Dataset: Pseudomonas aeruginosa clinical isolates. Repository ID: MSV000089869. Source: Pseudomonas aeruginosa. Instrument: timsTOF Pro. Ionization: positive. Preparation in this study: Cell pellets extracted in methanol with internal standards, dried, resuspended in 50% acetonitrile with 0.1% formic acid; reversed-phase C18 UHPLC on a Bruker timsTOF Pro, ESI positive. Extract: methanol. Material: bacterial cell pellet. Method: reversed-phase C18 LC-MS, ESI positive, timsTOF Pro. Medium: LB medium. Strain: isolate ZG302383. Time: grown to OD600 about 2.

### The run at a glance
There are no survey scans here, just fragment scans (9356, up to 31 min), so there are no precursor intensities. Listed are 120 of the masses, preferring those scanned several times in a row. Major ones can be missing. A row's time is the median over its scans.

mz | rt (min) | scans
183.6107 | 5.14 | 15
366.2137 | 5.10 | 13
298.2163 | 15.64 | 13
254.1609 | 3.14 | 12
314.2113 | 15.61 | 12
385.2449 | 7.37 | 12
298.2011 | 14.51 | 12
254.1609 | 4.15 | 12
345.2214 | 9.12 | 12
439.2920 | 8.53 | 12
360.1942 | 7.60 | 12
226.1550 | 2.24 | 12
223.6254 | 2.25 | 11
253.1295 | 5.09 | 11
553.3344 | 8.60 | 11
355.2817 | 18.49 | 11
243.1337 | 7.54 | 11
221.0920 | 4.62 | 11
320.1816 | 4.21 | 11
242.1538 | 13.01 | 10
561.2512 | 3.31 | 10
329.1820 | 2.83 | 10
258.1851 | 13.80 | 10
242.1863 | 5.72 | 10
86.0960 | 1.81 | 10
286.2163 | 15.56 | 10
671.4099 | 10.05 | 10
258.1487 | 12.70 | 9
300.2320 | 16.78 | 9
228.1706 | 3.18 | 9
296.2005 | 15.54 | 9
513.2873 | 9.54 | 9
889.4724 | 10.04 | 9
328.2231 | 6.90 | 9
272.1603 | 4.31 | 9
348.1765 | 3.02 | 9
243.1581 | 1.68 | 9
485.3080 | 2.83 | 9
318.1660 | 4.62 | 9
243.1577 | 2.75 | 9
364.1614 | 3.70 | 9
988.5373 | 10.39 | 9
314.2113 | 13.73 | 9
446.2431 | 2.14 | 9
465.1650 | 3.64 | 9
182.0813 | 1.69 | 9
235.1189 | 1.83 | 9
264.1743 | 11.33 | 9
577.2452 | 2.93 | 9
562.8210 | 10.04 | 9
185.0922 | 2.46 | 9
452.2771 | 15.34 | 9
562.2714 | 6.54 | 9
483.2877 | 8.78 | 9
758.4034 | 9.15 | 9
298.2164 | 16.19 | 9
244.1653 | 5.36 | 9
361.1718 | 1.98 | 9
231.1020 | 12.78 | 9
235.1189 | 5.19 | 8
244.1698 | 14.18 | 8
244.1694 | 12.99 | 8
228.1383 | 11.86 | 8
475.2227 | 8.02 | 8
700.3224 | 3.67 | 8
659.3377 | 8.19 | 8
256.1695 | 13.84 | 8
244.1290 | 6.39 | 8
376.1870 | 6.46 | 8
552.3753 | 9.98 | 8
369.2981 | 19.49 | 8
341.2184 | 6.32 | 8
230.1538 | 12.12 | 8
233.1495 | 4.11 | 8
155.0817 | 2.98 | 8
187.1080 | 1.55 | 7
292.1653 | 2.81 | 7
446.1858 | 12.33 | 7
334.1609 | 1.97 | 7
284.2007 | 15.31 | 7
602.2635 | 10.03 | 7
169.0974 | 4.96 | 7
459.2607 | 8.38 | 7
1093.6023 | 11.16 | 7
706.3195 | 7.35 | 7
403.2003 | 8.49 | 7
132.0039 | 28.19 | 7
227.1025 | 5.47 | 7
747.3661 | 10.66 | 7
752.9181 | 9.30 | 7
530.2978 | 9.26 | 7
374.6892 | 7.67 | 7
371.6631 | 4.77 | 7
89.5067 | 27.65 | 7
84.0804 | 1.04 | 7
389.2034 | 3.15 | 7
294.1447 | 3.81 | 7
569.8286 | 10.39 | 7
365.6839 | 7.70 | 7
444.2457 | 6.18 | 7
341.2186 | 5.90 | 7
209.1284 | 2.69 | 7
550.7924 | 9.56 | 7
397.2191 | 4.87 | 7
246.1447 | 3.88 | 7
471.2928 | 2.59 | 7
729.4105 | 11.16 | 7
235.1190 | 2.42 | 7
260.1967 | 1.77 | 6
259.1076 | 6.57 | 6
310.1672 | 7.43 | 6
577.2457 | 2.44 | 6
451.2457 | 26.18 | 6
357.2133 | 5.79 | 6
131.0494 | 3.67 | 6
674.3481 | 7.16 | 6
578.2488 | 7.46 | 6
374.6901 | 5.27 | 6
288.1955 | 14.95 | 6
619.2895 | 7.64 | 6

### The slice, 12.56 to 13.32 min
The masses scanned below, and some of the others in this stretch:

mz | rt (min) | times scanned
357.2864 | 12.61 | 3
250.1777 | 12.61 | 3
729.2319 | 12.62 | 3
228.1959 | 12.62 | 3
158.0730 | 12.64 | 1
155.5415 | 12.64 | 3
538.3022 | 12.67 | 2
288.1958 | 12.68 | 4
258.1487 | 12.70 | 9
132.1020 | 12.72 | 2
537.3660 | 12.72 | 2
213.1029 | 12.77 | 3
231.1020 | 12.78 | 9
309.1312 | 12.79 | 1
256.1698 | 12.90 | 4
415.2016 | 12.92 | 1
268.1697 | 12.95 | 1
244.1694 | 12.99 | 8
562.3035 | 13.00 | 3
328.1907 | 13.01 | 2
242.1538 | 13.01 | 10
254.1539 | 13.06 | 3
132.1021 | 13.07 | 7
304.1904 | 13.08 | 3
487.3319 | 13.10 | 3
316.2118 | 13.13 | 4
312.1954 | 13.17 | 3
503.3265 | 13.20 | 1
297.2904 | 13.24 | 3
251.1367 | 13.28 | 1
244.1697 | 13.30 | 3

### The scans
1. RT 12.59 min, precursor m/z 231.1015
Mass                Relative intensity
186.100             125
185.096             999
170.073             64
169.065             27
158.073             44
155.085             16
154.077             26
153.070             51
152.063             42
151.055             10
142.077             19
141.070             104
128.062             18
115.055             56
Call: Ion C14H15O3+, likely [M+H]+ of C14H14O3; structure open. Confidence 1.00. Class: Naphthalenes.
Fragment ions: 115.055 C9H7+; 141.070 C11H9+ (loss of C3H6O3); 153.070 C12H9+ (loss of C2H6O3); 185.096 C13H13O+ (loss of CH2O2)

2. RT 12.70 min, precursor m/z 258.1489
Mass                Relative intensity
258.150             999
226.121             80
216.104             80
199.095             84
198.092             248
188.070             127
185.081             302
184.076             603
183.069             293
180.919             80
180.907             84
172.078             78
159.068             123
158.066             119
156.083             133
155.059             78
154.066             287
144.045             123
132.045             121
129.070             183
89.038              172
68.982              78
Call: Small ions: 154.066 C11H8N+, 129.070 C10H9+, 89.038 C7H5+.

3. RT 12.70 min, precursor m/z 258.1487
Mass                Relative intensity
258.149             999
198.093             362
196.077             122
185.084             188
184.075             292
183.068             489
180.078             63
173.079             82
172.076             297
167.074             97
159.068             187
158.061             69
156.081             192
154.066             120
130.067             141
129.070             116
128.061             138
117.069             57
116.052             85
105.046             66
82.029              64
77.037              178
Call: Small ions: 156.081 C11H10N+, 129.070 C10H9+, 82.029 C4H4NO+.

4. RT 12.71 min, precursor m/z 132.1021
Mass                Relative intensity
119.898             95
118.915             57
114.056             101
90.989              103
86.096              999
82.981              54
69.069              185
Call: Ion C6H14NO2+, likely [M+H]+ of C6H13NO2; structure open. Confidence 0.93. Class: Carboxylic acids and derivatives. A better scan would help confirm this.
Fragment ions: 69.069 C5H9+ (loss of CH5NO2); 86.096 C5H12N+ (loss of CH2O2)
Candidates for C6H13NO2 [M+H]+, with the chance of each: 47% Leucine, CC(C)CC(N)C(=O)O; 7% Isoleucine, CCC(C)C(N)C(=O)O; 46% something else

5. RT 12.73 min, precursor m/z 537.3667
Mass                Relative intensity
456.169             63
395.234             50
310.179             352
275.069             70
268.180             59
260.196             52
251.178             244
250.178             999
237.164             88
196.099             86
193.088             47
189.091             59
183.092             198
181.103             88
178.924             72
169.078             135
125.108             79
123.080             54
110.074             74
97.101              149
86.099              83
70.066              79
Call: Formula candidates: C26H54N2O7P+, score 0.11. Small ions: 125.108 C7H13N2+, 97.101 C7H13+, 70.066 C4H8N+.

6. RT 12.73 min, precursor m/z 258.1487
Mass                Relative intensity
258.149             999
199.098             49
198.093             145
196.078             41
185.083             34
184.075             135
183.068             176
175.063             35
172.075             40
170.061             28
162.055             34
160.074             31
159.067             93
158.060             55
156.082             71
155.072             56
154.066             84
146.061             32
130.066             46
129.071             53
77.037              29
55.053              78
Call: Small ions: 154.066 C11H8N+, 130.066 C9H8N+, 129.071 C10H9+. Often a marker: 130.066 (indole methylene); isomers are possible.

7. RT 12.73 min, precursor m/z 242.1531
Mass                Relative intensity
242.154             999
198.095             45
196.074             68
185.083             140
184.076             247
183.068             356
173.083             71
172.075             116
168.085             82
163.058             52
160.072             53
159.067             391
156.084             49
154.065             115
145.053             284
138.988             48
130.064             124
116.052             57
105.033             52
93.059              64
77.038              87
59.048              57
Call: Small ions: 77.038 C6H5+.

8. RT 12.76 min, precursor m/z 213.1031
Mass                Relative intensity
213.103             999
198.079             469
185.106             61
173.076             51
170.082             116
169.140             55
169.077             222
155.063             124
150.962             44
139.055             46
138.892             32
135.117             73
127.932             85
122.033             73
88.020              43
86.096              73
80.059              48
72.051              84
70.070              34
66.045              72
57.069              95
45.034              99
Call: The ion is C13H13N2O+. A better scan would help confirm this.

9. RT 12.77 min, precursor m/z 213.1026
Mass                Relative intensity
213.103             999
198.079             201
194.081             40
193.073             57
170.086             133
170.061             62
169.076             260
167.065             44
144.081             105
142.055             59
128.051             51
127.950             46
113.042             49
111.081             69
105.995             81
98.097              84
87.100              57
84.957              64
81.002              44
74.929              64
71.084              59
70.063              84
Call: [M+H]+ of C13H12N2O; a weak lead is Harmine, COc1ccc2c(c1)[nH]c1c(C)nccc12 or something close to it.

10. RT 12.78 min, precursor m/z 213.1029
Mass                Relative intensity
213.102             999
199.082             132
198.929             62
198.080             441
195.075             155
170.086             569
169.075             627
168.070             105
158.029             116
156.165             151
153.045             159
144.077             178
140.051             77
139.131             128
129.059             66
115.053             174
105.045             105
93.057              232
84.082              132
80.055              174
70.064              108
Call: Tentative composition C13H13N2O+.

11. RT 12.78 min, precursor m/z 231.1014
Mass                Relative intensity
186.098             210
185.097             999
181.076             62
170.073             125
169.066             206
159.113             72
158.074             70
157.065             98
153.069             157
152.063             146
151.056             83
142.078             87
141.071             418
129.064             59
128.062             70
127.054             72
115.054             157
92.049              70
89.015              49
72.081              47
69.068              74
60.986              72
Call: Ion C14H15O3+, likely [M+H]+ of C14H14O3; structure open. Confidence 0.80. Class: Naphthalenes. A better scan would help confirm this.
Fragment ions: 115.054 C9H7+; 127.054 C10H7+; 152.063 C12H8+•; 157.065 C11H9O+ (loss of C3H6O2); 169.066 C12H9O+ (loss of C2H6O2); 170.073 C12H10O+•; 185.097 C13H13O+ (loss of CH2O2)

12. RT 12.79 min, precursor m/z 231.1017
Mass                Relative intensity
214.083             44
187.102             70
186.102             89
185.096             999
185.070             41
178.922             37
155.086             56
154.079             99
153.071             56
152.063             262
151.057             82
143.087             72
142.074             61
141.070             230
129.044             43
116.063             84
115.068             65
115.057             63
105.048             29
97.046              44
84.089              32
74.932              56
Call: Ion C14H15O3+, likely [M+H]+ of C14H14O3; structure open. Confidence 0.82. Class: Naphthalenes. A better scan would help confirm this.
Fragment ions: 141.070 C11H9+ (loss of C3H6O3); 152.063 C12H8+•; 155.086 C12H11+ (loss of C2H4O3); 185.096 C13H13O+ (loss of CH2O2)

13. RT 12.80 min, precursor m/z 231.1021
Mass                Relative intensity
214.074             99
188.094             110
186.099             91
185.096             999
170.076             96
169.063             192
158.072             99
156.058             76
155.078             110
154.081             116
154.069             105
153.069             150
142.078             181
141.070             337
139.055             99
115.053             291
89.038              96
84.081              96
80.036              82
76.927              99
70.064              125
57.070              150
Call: Mass differences fit CH2O2 to 185.096. Small ions: 141.070 C11H9+, 89.038 C7H5+, 84.081 C5H10N+, 57.070 C4H9+.

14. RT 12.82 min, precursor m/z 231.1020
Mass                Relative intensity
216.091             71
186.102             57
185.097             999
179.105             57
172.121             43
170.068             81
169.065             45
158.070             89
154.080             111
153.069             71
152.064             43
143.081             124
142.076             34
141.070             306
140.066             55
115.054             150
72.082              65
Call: The ion is C14H15O3+. A better scan would help confirm this.

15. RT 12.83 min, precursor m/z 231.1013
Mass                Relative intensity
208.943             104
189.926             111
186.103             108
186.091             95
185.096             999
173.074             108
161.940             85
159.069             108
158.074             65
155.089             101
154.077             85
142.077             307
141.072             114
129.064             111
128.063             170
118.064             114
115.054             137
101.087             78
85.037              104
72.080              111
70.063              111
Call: Mass differences fit CH2O2 to 185.096. Small ions: 115.054 C9H7+, 72.080 C4H10N+.

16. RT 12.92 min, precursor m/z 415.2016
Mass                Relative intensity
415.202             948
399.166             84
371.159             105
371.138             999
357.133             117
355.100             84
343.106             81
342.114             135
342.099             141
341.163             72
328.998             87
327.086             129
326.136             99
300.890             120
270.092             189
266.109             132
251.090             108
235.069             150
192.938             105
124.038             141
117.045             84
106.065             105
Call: The ion is C26H27N2O3+. Confidence 0.94. Class: Benzopyrans.
Fragment ions: 106.065 C7H8N+; 117.045 C7H5N2+; 266.109 C21H14+•; 270.092 C19H12NO+; 342.114 C22H16NO3+ (loss of C4H11N); 371.138 C23H19N2O3+ (loss of C3H8); 415.202 C26H27N2O3+ (precursor)

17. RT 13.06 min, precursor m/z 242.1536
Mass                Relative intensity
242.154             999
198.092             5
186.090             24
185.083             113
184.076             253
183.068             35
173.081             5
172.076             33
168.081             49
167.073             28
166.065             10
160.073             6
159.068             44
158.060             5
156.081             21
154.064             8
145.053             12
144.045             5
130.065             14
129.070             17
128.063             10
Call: Formula only (level 4): ion C16H20NO+; adduct uncertain.
Fragment ions: 129.070 C10H9+; 130.065 C9H8N+; 156.081 C11H10N+ (loss of C5H10O); 159.068 C10H9NO+•; 167.073 C12H9N+•; 168.081 C12H10N+ (loss of C4H10O); 172.076 C11H10NO+ (loss of C5H10); 184.076 C12H10NO+ (loss of C4H10); 185.083 C12H11NO+•; 242.154 C16H20NO+ (precursor)

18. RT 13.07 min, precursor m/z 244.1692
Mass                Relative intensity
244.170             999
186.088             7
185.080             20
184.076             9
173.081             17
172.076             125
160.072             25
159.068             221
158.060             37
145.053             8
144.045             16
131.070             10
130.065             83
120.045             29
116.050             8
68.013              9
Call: Best structure, with high confidence: HHQ, CCCCCCCc1cc(=O)c2ccccc2[nH]1 (C16H21NO, [M+H]+). Confidence 0.96. Class: Quinolines and derivatives.
Fragment ions: 68.013 C3H2NO+; 120.045 C7H6NO+; 130.065 C9H8N+; 144.045 C9H6NO+; 158.060 C10H8NO+ (loss of C6H14); 159.068 C10H9NO+•; 172.076 C11H10NO+ (loss of C5H12); 244.170 C16H22NO+ (precursor)
Candidates for C16H21NO [M+H]+, with the chance of each: 96% HHQ, CCCCCCCc1cc(=O)c2ccccc2[nH]1; 4% something else

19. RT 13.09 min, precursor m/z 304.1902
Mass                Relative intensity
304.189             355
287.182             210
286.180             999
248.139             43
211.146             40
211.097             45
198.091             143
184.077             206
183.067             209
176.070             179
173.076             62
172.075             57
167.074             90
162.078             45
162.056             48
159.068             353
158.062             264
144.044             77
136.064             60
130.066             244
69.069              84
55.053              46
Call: The ion is C18H26NO3+. Confidence 1.00. Class: Quinolines and derivatives.
Fragment ions: 69.069 C5H9+; 130.066 C9H8N+; 144.044 C9H6NO+; 159.068 C10H9NO+•; 162.056 C9H8NO2+; 176.070 C10H10NO2+; 286.180 C18H24NO2+ (loss of H2O); 304.189 C18H26NO3+ (precursor)

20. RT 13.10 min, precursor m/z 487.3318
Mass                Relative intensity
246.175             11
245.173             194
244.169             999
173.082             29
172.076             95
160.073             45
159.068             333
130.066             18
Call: The ion is C32H43N2O2+. Confidence 0.99. Class: Quinolines and derivatives.
Fragment ions: 159.068 C10H9NO+•; 172.076 C11H10NO+; 244.169 C16H22NO+

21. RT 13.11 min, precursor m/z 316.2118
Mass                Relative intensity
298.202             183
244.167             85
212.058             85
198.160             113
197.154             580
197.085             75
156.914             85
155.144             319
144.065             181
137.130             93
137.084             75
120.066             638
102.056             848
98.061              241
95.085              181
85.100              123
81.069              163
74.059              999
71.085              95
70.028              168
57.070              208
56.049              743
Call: Level 2: C16H29NO5 | [M+H]+ | CCCCCCCCCC(=O)CC(=O)NC(CCO)C(=O)O.
Fragment ions: 56.049 C3H6N+; 57.070 C4H9+; 70.028 C3H4NO+; 74.059 C3H8NO+; 81.069 C6H9+; 95.085 C7H11+; 98.061 C5H8NO+; 102.056 C4H8NO2+; 120.066 C4H10NO3+; 155.144 C10H19O+; 197.154 C12H21O2+; 298.202 C16H28NO4+ (loss of H2O)

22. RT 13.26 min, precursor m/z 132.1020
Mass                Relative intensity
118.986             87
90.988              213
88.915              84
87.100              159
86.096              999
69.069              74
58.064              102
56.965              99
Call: Ion C6H14NO2+, likely [M+H]+ of C6H13NO2; structure open. Confidence 0.92. Class: Carboxylic acids and derivatives. A better scan would help confirm this.
Fragment ions: 58.064 C3H8N+ (loss of C3H6O2); 86.096 C5H12N+ (loss of CH2O2)
Candidates for C6H13NO2 [M+H]+, with the chance of each: 31% Leucine, CC(C)CC(N)C(=O)O; 4% Isoleucine, CCC(C)C(N)C(=O)O; 65% something else

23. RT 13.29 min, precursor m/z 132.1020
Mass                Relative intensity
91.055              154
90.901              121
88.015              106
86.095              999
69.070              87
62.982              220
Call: The ion is C6H14NO2+. A better scan would help confirm this.

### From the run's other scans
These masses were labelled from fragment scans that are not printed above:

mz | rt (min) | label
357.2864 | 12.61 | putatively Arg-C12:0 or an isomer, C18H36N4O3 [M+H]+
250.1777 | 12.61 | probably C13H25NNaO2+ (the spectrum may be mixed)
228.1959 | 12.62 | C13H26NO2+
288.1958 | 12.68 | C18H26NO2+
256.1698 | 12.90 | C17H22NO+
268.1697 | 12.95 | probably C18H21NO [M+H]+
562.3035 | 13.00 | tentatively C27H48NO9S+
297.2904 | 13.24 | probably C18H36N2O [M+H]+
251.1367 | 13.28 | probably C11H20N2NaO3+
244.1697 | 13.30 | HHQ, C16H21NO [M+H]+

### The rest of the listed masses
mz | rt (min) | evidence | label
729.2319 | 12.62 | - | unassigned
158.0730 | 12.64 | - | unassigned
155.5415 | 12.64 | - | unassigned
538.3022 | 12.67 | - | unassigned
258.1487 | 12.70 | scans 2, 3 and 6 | unassigned
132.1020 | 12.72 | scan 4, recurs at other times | probably C6H13NO2 [M+H]+ (perhaps background, or a peak's tail)
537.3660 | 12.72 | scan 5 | unassigned
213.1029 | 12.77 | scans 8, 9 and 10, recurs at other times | tentatively Harmine or an isomer, C13H12N2O [M+H]+ (perhaps background, or a peak's tail)
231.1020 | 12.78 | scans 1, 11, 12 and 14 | probably C14H14O3 [M+H]+
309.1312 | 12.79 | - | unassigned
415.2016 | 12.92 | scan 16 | C26H27N2O3+
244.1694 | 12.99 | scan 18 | HHQ, C16H21NO [M+H]+
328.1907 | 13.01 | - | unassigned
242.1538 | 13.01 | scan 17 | C16H20NO+
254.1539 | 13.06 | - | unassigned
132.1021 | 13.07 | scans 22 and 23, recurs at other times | probably C6H13NO2 [M+H]+ (perhaps background, or a peak's tail)
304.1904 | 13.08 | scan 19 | C18H26NO3+
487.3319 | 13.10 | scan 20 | C32H43N2O2+
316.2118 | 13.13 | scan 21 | putatively CCCCCCCCCC(=O)CC(=O)NC(CCO)C(=O)O, C16H29NO5 [M+H]+
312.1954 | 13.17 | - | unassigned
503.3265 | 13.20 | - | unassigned